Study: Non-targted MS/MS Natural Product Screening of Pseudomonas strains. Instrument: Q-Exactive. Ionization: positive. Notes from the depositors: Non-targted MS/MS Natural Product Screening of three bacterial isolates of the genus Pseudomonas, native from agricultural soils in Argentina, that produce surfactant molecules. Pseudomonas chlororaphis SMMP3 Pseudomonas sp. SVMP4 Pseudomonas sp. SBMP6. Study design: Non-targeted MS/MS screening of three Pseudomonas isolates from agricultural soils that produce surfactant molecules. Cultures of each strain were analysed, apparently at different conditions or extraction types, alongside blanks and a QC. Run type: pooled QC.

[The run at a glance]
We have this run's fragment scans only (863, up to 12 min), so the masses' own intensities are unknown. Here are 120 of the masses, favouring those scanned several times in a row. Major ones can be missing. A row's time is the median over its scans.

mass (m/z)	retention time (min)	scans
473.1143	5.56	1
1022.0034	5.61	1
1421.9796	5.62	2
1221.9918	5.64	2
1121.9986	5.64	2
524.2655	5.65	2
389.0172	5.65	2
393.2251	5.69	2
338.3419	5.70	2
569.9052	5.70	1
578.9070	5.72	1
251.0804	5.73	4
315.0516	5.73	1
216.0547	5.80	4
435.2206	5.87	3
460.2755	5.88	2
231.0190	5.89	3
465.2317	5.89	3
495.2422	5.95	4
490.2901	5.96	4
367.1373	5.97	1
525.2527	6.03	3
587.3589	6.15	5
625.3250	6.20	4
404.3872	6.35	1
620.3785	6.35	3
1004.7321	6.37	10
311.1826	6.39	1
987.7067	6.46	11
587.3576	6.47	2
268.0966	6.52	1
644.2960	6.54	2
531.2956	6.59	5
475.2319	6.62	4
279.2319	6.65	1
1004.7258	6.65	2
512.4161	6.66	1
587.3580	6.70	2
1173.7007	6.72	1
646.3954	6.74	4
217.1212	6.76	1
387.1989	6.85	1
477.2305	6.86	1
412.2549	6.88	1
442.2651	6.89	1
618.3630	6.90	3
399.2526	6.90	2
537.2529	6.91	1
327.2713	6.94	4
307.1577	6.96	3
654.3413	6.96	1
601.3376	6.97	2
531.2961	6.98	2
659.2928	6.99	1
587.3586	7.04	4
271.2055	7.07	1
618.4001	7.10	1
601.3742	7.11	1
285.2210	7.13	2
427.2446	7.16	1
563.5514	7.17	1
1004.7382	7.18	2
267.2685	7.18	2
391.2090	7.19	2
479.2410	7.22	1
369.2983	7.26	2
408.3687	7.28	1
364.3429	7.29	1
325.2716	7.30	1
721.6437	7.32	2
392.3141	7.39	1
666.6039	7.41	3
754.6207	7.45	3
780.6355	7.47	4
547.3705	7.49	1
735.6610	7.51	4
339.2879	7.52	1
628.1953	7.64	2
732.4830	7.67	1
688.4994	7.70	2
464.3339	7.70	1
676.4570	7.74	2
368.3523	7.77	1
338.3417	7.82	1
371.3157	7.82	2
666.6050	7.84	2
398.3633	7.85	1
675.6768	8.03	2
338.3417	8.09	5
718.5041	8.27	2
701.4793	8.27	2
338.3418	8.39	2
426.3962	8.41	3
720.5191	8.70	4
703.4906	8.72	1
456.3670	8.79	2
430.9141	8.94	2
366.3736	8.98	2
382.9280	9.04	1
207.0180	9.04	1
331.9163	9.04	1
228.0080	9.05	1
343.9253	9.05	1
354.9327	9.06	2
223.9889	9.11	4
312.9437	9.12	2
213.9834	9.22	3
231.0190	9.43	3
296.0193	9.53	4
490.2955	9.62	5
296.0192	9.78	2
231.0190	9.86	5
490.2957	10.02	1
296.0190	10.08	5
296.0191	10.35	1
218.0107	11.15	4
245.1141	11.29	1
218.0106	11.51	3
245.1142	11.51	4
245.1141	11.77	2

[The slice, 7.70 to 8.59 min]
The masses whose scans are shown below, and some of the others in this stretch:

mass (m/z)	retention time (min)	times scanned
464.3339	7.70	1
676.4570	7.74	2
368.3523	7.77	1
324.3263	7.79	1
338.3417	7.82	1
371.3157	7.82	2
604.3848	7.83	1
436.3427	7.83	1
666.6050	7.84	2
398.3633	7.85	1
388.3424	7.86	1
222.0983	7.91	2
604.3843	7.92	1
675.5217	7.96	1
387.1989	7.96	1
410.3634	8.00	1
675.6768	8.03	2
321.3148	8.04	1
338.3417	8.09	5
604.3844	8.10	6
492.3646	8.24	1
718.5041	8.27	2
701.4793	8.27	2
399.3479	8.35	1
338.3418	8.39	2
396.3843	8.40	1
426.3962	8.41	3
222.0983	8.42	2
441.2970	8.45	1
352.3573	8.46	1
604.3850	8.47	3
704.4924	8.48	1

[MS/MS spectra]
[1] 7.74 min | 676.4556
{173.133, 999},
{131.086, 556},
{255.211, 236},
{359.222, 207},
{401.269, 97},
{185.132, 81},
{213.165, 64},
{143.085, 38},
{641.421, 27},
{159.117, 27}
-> Likely formula C42H58O6 ([M+NH4]+, ion C42H62NO6+). (p = 0.97). Likely class: Prenol lipids.
Fragment ions:
  131.086 C10H11+
  173.133 C13H17+
  185.132 C14H17+
  213.165 C16H21+
  255.211 C19H27+
  359.222 C22H31O4+
  401.269 C25H37O4+

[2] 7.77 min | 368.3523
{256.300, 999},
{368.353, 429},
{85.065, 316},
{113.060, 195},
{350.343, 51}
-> Ion formula C23H46NO2+; adduct and structure open. (p = 1.00).
Fragment ions:
  85.065 C5H9O+
  113.060 C6H9O2+
  256.300 C17H38N+
  350.343 C23H44NO+ (loss of H2O)
  368.353 C23H46NO2+ precursor

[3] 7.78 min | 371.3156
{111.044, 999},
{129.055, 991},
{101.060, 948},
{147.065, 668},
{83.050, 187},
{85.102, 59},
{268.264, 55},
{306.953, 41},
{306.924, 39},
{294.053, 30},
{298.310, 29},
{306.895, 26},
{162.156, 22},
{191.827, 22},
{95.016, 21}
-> Level 3: C22H42O4 | [M+H]+ | Di(2-ethylhexyl) adipate or isomer | C(CCCC(=O)OCC(CC)CCCC)C(=O)OCC(CC)CCCC.
Fragment ions:
  83.050 C5H7O+
  101.060 C5H9O2+
  111.044 C6H7O2+
  129.055 C6H9O3+
  147.065 C6H11O4+

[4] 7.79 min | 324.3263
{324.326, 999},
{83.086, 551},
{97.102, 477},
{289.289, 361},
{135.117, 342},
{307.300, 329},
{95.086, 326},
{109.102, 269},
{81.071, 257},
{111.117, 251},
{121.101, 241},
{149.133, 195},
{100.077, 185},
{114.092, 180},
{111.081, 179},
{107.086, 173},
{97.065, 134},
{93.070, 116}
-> Likely the lipid FA 21:1 amide (C21H41NO, [M+H]+). (p = 0.72).
Fragment ions:
  81.071 C6H9+
  83.086 C6H11+
  93.070 C7H9+
  95.086 C7H11+
  97.065 C6H9O+
  97.102 C7H13+
  100.077 C5H10NO+
  107.086 C8H11+
  109.102 C8H13+
  111.081 C7H11O+
  111.117 C8H15+
  114.092 C6H12NO+
  121.101 C9H13+
  135.117 C10H15+
  149.133 C11H17+
  289.289 C21H37+ (loss of H2O + NH3)
  307.300 C21H39O+ (loss of NH3)
  324.326 C21H42NO+ precursor

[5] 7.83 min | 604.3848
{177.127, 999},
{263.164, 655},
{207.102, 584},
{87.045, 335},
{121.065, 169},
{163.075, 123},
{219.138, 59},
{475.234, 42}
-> [M+NH4]+ of C34H50O8; best candidate, uncertain: Cc1cc(CCC(=O)OCCOCCOCCOC(=O)CCc2cc(C)c(O)c(C(C)(C)C)c2)cc(C(C)(C)C)c1O. (p = 0.66). Likely class: Benzene and substituted derivatives.
Fragment ions:
  87.045 C4H7O2+
  121.065 C8H9O+
  163.075 C10H11O2+
  177.127 C12H17O+
  207.102 C12H15O3+
  219.138 C14H19O2+
  263.164 C16H23O3+
  475.234 C26H35O8+
Candidates for C34H50O8 [M+NH4]+, with the chance of each:
  Cc1cc(CCC(=O)OCCOCCOCCOC(=O)CCc2cc(C)c(O)c(C(C)(C)C)c2)cc(C(C)(C)C)c1O (0.66)
  something else (0.34)

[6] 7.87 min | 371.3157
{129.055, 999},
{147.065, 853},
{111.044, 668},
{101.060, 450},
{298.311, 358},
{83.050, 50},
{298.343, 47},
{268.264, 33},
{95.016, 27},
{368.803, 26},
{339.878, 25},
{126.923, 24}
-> [M+H]+ of C22H42O4; best candidate, uncertain: Di(2-ethylhexyl) adipate, CCCCC(CC)COC(=O)CCCCC(=O)OCC(CC)CCCC. (p = 0.70). Likely class: Fatty Acyls.
Fragment ions:
  83.050 C5H7O+
  101.060 C5H9O2+
  111.044 C6H7O2+
  129.055 C6H9O3+
  147.065 C6H11O4+
Candidates for C22H42O4 [M+H]+, with the chance of each:
  Di(2-ethylhexyl) adipate, CCCCC(CC)COC(=O)CCCCC(=O)OCC(CC)CCCC (0.70)
  bis(2,2,4-trimethylpentyl) hexanedioate, CC(C)CC(C)(C)COC(=O)CCCCC(=O)OCC(C)(C)CC(C)C (0.05)
  Dioctyl adipate, CCCCCCCCOC(=O)CCCCC(=O)OCCCCCCCC (0.04)
  something else (0.21)

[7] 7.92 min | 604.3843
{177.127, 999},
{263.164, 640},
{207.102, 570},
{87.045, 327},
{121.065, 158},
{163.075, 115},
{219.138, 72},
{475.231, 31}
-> [M+NH4]+ of C34H50O8; best candidate, uncertain: Cc1cc(CCC(=O)OCCOCCOCCOC(=O)CCc2cc(C)c(O)c(C(C)(C)C)c2)cc(C(C)(C)C)c1O. (p = 0.66). Likely class: Benzene and substituted derivatives.
Fragment ions:
  87.045 C4H7O2+
  121.065 C8H9O+
  163.075 C10H11O2+
  177.127 C12H17O+
  207.102 C12H15O3+
  219.138 C14H19O2+
  263.164 C16H23O3+
Candidates for C34H50O8 [M+NH4]+, with the chance of each:
  Cc1cc(CCC(=O)OCCOCCOCCOC(=O)CCc2cc(C)c(O)c(C(C)(C)C)c2)cc(C(C)(C)C)c1O (0.66)
  something else (0.34)

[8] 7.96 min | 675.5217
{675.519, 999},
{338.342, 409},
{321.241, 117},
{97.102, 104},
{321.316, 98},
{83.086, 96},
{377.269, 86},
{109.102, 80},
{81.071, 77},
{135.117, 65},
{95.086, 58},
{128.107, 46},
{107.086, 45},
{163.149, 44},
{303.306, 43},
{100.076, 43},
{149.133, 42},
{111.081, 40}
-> Low-mass fragments fit 163.149 C12H19+, 149.133 C11H17+, 135.117 C10H15+, 128.107 C7H14NO+, 111.081 C7H11O+, 109.102 C8H13+, 107.086 C8H11+, 100.076 C5H10NO+, 97.102 C7H13+, 95.086 C7H11+, 83.086 C6H11+.

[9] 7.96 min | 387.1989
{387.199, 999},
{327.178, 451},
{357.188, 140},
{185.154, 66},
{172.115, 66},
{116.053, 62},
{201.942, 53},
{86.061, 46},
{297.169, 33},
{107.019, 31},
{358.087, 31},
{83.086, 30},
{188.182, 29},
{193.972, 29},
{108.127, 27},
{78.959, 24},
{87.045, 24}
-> Mass differences fit CH2O to 357.188, C2H4O2 to 327.178. Low-mass fragments fit 86.061 C4H8NO+, 83.086 C6H11+.

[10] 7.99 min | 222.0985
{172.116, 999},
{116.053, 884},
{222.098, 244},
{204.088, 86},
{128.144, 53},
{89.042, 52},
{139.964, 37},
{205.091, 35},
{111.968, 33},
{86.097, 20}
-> Likely formula C9H19NOS2 ([M+H]+, ion C9H20NOS2+). (p = 0.71).
Fragment ions:
  89.042 C4H9S+
  116.053 C5H10NS+
  128.144 C8H18N+ (loss of CH2OS2)
  172.116 C9H18NS+ (loss of H2OS)
  204.088 C9H18NS2+ (loss of H2O)
  222.098 C9H20NOS2+ precursor
Candidates for C9H19NOS2 [M+H]+, with the chance of each:
  hydroxy N,N-dibutylcarbamodithioate, CCCCN(CCCC)C(=S)SO (0.33)
  something else (0.67)

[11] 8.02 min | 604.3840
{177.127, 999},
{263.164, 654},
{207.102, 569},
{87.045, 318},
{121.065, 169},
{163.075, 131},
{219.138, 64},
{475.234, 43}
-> [M+NH4]+ of C34H50O8; best candidate, uncertain: Cc1cc(CCC(=O)OCCOCCOCCOC(=O)CCc2cc(C)c(O)c(C(C)(C)C)c2)cc(C(C)(C)C)c1O. (p = 0.66). Likely class: Benzene and substituted derivatives.
Fragment ions:
  87.045 C4H7O2+
  121.065 C8H9O+
  163.075 C10H11O2+
  177.127 C12H17O+
  207.102 C12H15O3+
  219.138 C14H19O2+
  263.164 C16H23O3+
  475.234 C26H35O8+
Candidates for C34H50O8 [M+NH4]+, with the chance of each:
  Cc1cc(CCC(=O)OCCOCCOCCOC(=O)CCc2cc(C)c(O)c(C(C)(C)C)c2)cc(C(C)(C)C)c1O (0.66)
  something else (0.34)

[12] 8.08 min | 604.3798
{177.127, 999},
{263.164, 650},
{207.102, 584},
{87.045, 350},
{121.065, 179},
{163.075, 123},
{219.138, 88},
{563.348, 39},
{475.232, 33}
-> Low-mass fragments fit 121.065 C8H9O+, 87.045 C4H7O2+.

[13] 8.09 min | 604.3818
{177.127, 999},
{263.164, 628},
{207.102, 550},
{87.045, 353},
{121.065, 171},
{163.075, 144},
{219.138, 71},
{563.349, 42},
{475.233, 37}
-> [M+NH4]+ of C34H50O8; best candidate, uncertain: Cc1cc(CCC(=O)OCCOCCOCCOC(=O)CCc2cc(C)c(O)c(C(C)(C)C)c2)cc(C(C)(C)C)c1O. (p = 0.66). Likely class: Benzene and substituted derivatives.
Fragment ions:
  87.045 C4H7O2+
  121.065 C8H9O+
  163.075 C10H11O2+
  177.127 C12H17O+
  207.102 C12H15O3+
  219.138 C14H19O2+
  263.164 C16H23O3+
Candidates for C34H50O8 [M+NH4]+, with the chance of each:
  Cc1cc(CCC(=O)OCCOCCOCCOC(=O)CCc2cc(C)c(O)c(C(C)(C)C)c2)cc(C(C)(C)C)c1O (0.66)
  something else (0.34)

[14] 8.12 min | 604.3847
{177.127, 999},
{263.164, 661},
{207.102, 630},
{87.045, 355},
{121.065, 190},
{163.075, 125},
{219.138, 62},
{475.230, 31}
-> [M+NH4]+ of C34H50O8; best candidate, uncertain: Cc1cc(CCC(=O)OCCOCCOCCOC(=O)CCc2cc(C)c(O)c(C(C)(C)C)c2)cc(C(C)(C)C)c1O. (p = 0.66). Likely class: Benzene and substituted derivatives.
Fragment ions:
  87.045 C4H7O2+
  121.065 C8H9O+
  163.075 C10H11O2+
  177.127 C12H17O+
  207.102 C12H15O3+
  219.138 C14H19O2+
  263.164 C16H23O3+
Candidates for C34H50O8 [M+NH4]+, with the chance of each:
  Cc1cc(CCC(=O)OCCOCCOCCOC(=O)CCc2cc(C)c(O)c(C(C)(C)C)c2)cc(C(C)(C)C)c1O (0.66)
  something else (0.34)

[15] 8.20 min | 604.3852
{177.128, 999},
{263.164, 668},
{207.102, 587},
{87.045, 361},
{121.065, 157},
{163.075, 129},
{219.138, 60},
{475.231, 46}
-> [M+NH4]+ of C34H50O8; best candidate, uncertain: Cc1cc(CCC(=O)OCCOCCOCCOC(=O)CCc2cc(C)c(O)c(C(C)(C)C)c2)cc(C(C)(C)C)c1O. (p = 0.66).
Fragment ions:
  87.045 C4H7O2+
  121.065 C8H9O+
  163.075 C10H11O2+
  177.128 C12H17O+
  207.102 C12H15O3+
  219.138 C14H19O2+
  263.164 C16H23O3+
Candidates for C34H50O8 [M+NH4]+, with the chance of each:
  Cc1cc(CCC(=O)OCCOCCOCCOC(=O)CCc2cc(C)c(O)c(C(C)(C)C)c2)cc(C(C)(C)C)c1O (0.66)
  something else (0.34)

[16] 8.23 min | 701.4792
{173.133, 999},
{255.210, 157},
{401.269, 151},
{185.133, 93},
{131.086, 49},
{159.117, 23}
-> Likely formula C45H64O6 ([M+H]+, ion C45H65O6+). (p = 0.84).
Fragment ions:
  131.086 C10H11+
  173.133 C13H17+
  185.133 C14H17+
  255.210 C19H27+
  401.269 C25H37O4+
Candidates for C45H64O6 [M+H]+, with the chance of each:
  CC(C)c1ccc2c(c1)CCC1C(C)(C(=O)OCC(CO)(CO)COC(=O)C3(C)CCCC4(C)c5ccc(C(C)C)cc5CCC34)CCCC21C (0.49)
  CC(C)c1ccc2c(c1)CCC1CC(C)(C(=O)OCC(CO)(CO)COC(=O)C3(C)CCC4(C)c5ccc(C(C)C)cc5CCC4C3)CCC21C (0.08)
  CC(C)c1ccc2c(c1)CCC1C(C)C(C(=O)OCC(CO)(CO)COC(=O)C3(C)CCCC4(C)c5ccc(C(C)C)cc5CCC34)CCC21C (0.04)
  something else (0.39)

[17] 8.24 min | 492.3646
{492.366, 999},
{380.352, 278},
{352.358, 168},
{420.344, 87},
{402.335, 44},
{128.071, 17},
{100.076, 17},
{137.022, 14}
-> Low-mass fragments fit 128.071 C6H10NO2+, 100.076 C5H10NO+.

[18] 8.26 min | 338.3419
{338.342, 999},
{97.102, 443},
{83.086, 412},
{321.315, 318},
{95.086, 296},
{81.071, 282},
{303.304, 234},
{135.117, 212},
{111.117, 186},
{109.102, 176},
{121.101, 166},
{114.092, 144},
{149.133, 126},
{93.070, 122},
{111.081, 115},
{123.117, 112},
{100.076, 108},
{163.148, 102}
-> Likely formula C22H43NO ([M+H]+, ion C22H44NO+). (p = 0.98). Likely class: Fatty Acyls.
Fragment ions:
  81.071 C6H9+
  83.086 C6H11+
  93.070 C7H9+
  95.086 C7H11+
  97.102 C7H13+
  100.076 C5H10NO+
  109.102 C8H13+
  111.081 C7H11O+
  111.117 C8H15+
  114.092 C6H12NO+
  121.101 C9H13+
  123.117 C9H15+
  135.117 C10H15+
  149.133 C11H17+
  163.148 C12H19+
  303.304 C22H39+ (loss of H2O + NH3)
  321.315 C22H41O+ (loss of NH3)
  338.342 C22H44NO+ precursor

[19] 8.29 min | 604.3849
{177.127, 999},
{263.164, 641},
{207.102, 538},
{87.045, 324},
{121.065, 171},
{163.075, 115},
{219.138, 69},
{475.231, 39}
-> [M+NH4]+ of C34H50O8; best candidate, uncertain: Cc1cc(CCC(=O)OCCOCCOCCOC(=O)CCc2cc(C)c(O)c(C(C)(C)C)c2)cc(C(C)(C)C)c1O. (p = 0.66). Likely class: Benzene and substituted derivatives.
Fragment ions:
  87.045 C4H7O2+
  121.065 C8H9O+
  163.075 C10H11O2+
  177.127 C12H17O+
  207.102 C12H15O3+
  219.138 C14H19O2+
  263.164 C16H23O3+
Candidates for C34H50O8 [M+NH4]+, with the chance of each:
  Cc1cc(CCC(=O)OCCOCCOCCOC(=O)CCc2cc(C)c(O)c(C(C)(C)C)c2)cc(C(C)(C)C)c1O (0.66)
  something else (0.34)

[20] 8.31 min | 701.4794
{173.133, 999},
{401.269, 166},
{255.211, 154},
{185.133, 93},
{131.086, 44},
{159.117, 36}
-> Likely formula C45H64O6 ([M+H]+, ion C45H65O6+). (p = 0.84). Likely class: Prenol lipids.
Fragment ions:
  131.086 C10H11+
  173.133 C13H17+
  185.133 C14H17+
  255.211 C19H27+
  401.269 C25H37O4+
Candidates for C45H64O6 [M+H]+, with the chance of each:
  CC(C)c1ccc2c(c1)CCC1C(C)(C(=O)OCC(CO)(CO)COC(=O)C3(C)CCCC4(C)c5ccc(C(C)C)cc5CCC34)CCCC21C (0.49)
  CC(C)c1ccc2c(c1)CCC1CC(C)(C(=O)OCC(CO)(CO)COC(=O)C3(C)CCC4(C)c5ccc(C(C)C)cc5CCC4C3)CCC21C (0.08)
  CC(C)c1ccc2c(c1)CCC1C(C)C(C(=O)OCC(CO)(CO)COC(=O)C3(C)CCCC4(C)c5ccc(C(C)C)cc5CCC34)CCC21C (0.04)
  something else (0.39)

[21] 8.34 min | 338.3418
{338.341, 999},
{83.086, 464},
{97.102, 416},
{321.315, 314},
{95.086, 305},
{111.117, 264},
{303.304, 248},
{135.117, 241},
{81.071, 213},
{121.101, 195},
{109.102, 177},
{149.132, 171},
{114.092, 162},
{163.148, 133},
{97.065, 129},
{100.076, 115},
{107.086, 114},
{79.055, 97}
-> Likely formula C22H43NO ([M+H]+, ion C22H44NO+). (p = 0.97).
Fragment ions:
  79.055 C6H7+
  81.071 C6H9+
  83.086 C6H11+
  95.086 C7H11+
  97.065 C6H9O+
  97.102 C7H13+
  100.076 C5H10NO+
  107.086 C8H11+
  109.102 C8H13+
  111.117 C8H15+
  114.092 C6H12NO+
  121.101 C9H13+
  135.117 C10H15+
  149.132 C11H17+
  163.148 C12H19+
  338.341 C22H44NO+ precursor

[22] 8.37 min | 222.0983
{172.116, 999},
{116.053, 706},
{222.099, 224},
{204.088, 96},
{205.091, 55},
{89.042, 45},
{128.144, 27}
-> Likely formula C9H19NOS2 ([M+H]+, ion C9H20NOS2+). (p = 0.70).
Fragment ions:
  89.042 C4H9S+
  116.053 C5H10NS+
  172.116 C9H18NS+ (loss of H2OS)
  204.088 C9H18NS2+ (loss of H2O)
  222.099 C9H20NOS2+ precursor
Candidates for C9H19NOS2 [M+H]+, with the chance of each:
  hydroxy N,N-dibutylcarbamodithioate, CCCCN(CCCC)C(=S)SO (0.33)
  something else (0.67)

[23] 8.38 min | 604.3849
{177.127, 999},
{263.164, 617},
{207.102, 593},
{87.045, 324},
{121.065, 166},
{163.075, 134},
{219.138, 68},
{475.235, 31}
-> [M+NH4]+ of C34H50O8; best candidate, uncertain: Cc1cc(CCC(=O)OCCOCCOCCOC(=O)CCc2cc(C)c(O)c(C(C)(C)C)c2)cc(C(C)(C)C)c1O. (p = 0.66). Likely class: Benzene and substituted derivatives.
Fragment ions:
  87.045 C4H7O2+
  121.065 C8H9O+
  163.075 C10H11O2+
  177.127 C12H17O+
  207.102 C12H15O3+
  219.138 C14H19O2+
  263.164 C16H23O3+
Candidates for C34H50O8 [M+NH4]+, with the chance of each:
  Cc1cc(CCC(=O)OCCOCCOCCOC(=O)CCc2cc(C)c(O)c(C(C)(C)C)c2)cc(C(C)(C)C)c1O (0.66)
  something else (0.34)

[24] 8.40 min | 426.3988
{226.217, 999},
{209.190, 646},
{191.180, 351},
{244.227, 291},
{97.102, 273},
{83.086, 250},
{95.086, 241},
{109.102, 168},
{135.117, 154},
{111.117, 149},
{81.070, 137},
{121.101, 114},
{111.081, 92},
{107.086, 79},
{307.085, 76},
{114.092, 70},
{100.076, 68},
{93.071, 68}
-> Low-mass fragments fit 135.117 C10H15+, 121.101 C9H13+, 114.092 C6H12NO+, 111.117 C8H15+, 111.081 C7H11O+, 109.102 C8H13+, 107.086 C8H11+, 100.076 C5H10NO+, 97.102 C7H13+, 95.086 C7H11+, 93.071 C7H9+, 83.086 C6H11+, 81.070 C6H9+.

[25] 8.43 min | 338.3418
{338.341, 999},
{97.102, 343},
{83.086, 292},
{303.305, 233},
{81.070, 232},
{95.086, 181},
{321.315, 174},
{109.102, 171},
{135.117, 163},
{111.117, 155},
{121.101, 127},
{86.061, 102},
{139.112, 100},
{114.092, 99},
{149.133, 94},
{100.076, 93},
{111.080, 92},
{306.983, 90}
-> Likely formula C22H43NO ([M+H]+, ion C22H44NO+). (p = 0.95). Likely class: Fatty Acyls.
Fragment ions:
  81.070 C6H9+
  83.086 C6H11+
  86.061 C4H8NO+
  95.086 C7H11+
  97.102 C7H13+
  100.076 C5H10NO+
  109.102 C8H13+
  111.080 C7H11O+
  111.117 C8H15+
  114.092 C6H12NO+
  121.101 C9H13+
  135.117 C10H15+
  139.112 C9H15O+
  149.133 C11H17+
  303.305 C22H39+ (loss of H2O + NH3)
  338.341 C22H44NO+ precursor

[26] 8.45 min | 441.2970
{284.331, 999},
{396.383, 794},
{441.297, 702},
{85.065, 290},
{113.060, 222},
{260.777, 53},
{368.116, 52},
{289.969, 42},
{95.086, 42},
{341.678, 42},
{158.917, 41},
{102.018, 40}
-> Low-mass fragments fit 113.060 C6H9O2+, 85.065 C5H9O+.

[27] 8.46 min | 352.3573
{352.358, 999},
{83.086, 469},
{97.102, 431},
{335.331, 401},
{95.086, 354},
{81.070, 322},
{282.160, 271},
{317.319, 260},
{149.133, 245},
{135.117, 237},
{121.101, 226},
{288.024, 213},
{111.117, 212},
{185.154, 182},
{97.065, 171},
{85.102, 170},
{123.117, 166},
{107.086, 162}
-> Likely formula C23H45NO ([M+H]+, ion C23H46NO+). (p = 0.84).
Fragment ions:
  81.070 C6H9+
  83.086 C6H11+
  85.102 C6H13+
  95.086 C7H11+
  97.065 C6H9O+
  97.102 C7H13+
  107.086 C8H11+
  111.117 C8H15+
  121.101 C9H13+
  123.117 C9H15+
  135.117 C10H15+
  149.133 C11H17+
  335.331 C23H43O+ (loss of NH3)
  352.358 C23H46NO+ precursor

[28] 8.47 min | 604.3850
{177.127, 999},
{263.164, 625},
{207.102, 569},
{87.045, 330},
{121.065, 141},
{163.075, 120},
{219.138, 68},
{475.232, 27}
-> [M+NH4]+ of C34H50O8; best candidate, uncertain: Cc1cc(CCC(=O)OCCOCCOCCOC(=O)CCc2cc(C)c(O)c(C(C)(C)C)c2)cc(C(C)(C)C)c1O. (p = 0.66). Likely class: Benzene and substituted derivatives.
Fragment ions:
  87.045 C4H7O2+
  121.065 C8H9O+
  163.075 C10H11O2+
  177.127 C12H17O+
  207.102 C12H15O3+
  219.138 C14H19O2+
  263.164 C16H23O3+
Candidates for C34H50O8 [M+NH4]+, with the chance of each:
  Cc1cc(CCC(=O)OCCOCCOCCOC(=O)CCc2cc(C)c(O)c(C(C)(C)C)c2)cc(C(C)(C)C)c1O (0.66)
  something else (0.34)

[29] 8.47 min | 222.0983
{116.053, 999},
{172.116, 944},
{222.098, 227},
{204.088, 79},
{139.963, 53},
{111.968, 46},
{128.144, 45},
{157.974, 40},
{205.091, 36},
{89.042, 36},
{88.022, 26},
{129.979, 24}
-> Likely formula C9H19NOS2 ([M+H]+, ion C9H20NOS2+). (p = 0.71).
Fragment ions:
  116.053 C5H10NS+
  128.144 C8H18N+ (loss of CH2OS2)
  172.116 C9H18NS+ (loss of H2OS)
  204.088 C9H18NS2+ (loss of H2O)
  222.098 C9H20NOS2+ precursor
Candidates for C9H19NOS2 [M+H]+, with the chance of each:
  hydroxy N,N-dibutylcarbamodithioate, CCCCN(CCCC)C(=S)SO (0.33)
  something else (0.67)

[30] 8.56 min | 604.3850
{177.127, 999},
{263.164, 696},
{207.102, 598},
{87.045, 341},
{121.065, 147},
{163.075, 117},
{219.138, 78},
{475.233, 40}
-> [M+NH4]+ of C34H50O8; best candidate, uncertain: Cc1cc(CCC(=O)OCCOCCOCCOC(=O)CCc2cc(C)c(O)c(C(C)(C)C)c2)cc(C(C)(C)C)c1O. (p = 0.66). Likely class: Benzene and substituted derivatives.
Fragment ions:
  87.045 C4H7O2+
  121.065 C8H9O+
  163.075 C10H11O2+
  177.127 C12H17O+
  207.102 C12H15O3+
  219.138 C14H19O2+
  263.164 C16H23O3+
Candidates for C34H50O8 [M+NH4]+, with the chance of each:
  Cc1cc(CCC(=O)OCCOCCOCCOC(=O)CCc2cc(C)c(O)c(C(C)(C)C)c2)cc(C(C)(C)C)c1O (0.66)
  something else (0.34)

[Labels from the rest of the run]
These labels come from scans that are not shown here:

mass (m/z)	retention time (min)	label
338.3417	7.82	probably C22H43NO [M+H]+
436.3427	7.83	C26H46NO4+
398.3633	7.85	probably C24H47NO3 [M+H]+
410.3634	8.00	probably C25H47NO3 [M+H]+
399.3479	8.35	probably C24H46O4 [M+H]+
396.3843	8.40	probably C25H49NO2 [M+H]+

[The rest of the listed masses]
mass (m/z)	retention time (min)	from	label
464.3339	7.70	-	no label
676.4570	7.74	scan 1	probably C42H58O6 [M+NH4]+
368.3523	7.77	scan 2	C23H46NO2+
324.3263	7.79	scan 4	likely FA 21:1 amide, C21H41NO [M+H]+
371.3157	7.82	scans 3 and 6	tentatively Di(2-ethylhexyl) adipate or an isomer, C22H42O4 [M+H]+, usually a lab contaminant
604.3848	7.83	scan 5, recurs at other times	tentatively Cc1cc(CCC(=O)OCCOCCOCCOC(=O)CCc2cc(C)c(O)c(C(C)(C)C)c2)cc(C(C)(C)C)c1O, C34H50O8 [M+NH4]+, usually a lab contaminant (perhaps background, or a peak's tail)
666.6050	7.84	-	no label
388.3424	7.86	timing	probably [M+NH4]+ of the molecule that gives 371.3157 (tentatively Di(2-ethylhexyl) adipate or an isomer), usually a lab contaminant
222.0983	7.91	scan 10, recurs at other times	probably C9H19NOS2 [M+H]+ (perhaps background, or a peak's tail)
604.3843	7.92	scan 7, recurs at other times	tentatively Cc1cc(CCC(=O)OCCOCCOCCOC(=O)CCc2cc(C)c(O)c(C(C)(C)C)c2)cc(C(C)(C)C)c1O, C34H50O8 [M+NH4]+, usually a lab contaminant (perhaps background, or a peak's tail)
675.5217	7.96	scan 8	no label
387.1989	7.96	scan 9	no label
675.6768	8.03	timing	probably [2M+H]+ of the molecule that gives 338.3417 (C22H43NO)
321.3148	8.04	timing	probably [M+H-NH3]+ of the molecule that gives 338.3417 (C22H43NO)
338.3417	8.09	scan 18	probably C22H43NO [M+H]+
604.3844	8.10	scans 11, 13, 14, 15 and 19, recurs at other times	tentatively Cc1cc(CCC(=O)OCCOCCOCCOC(=O)CCc2cc(C)c(O)c(C(C)(C)C)c2)cc(C(C)(C)C)c1O, C34H50O8 [M+NH4]+, usually a lab contaminant (perhaps background, or a peak's tail)
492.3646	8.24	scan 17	no label
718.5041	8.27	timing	probably [M+NH4]+ of the molecule that gives 701.4793 (C45H64O6)
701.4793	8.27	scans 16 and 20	probably C45H64O6 [M+H]+
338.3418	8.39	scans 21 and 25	probably C22H43NO [M+H]+
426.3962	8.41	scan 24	no label
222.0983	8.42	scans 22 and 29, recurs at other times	probably C9H19NOS2 [M+H]+ (perhaps background, or a peak's tail)
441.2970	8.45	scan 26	no label
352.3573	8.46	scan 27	probably C23H45NO [M+H]+
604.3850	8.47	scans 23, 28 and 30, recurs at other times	tentatively Cc1cc(CCC(=O)OCCOCCOCCOC(=O)CCc2cc(C)c(O)c(C(C)(C)C)c2)cc(C(C)(C)C)c1O, C34H50O8 [M+NH4]+, usually a lab contaminant (perhaps background, or a peak's tail)
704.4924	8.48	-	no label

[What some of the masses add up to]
- At 7.82 min, 2 masses probably come from one molecule, tentatively Di(2-ethylhexyl) adipate or an isomer (C22H42O4), usually a lab contaminant: 371.3157 [M+H]+ and 388.3424 [M+NH4]+.
- At 8.09 min, 3 masses probably come from one molecule, C22H43NO: 338.3417 [M+H]+, 675.6768 [2M+H]+ and 321.3148 [M+H-NH3]+.
- At 8.27 min, 2 masses probably come from one molecule, C45H64O6: 701.4793 [M+H]+ and 718.5041 [M+NH4]+.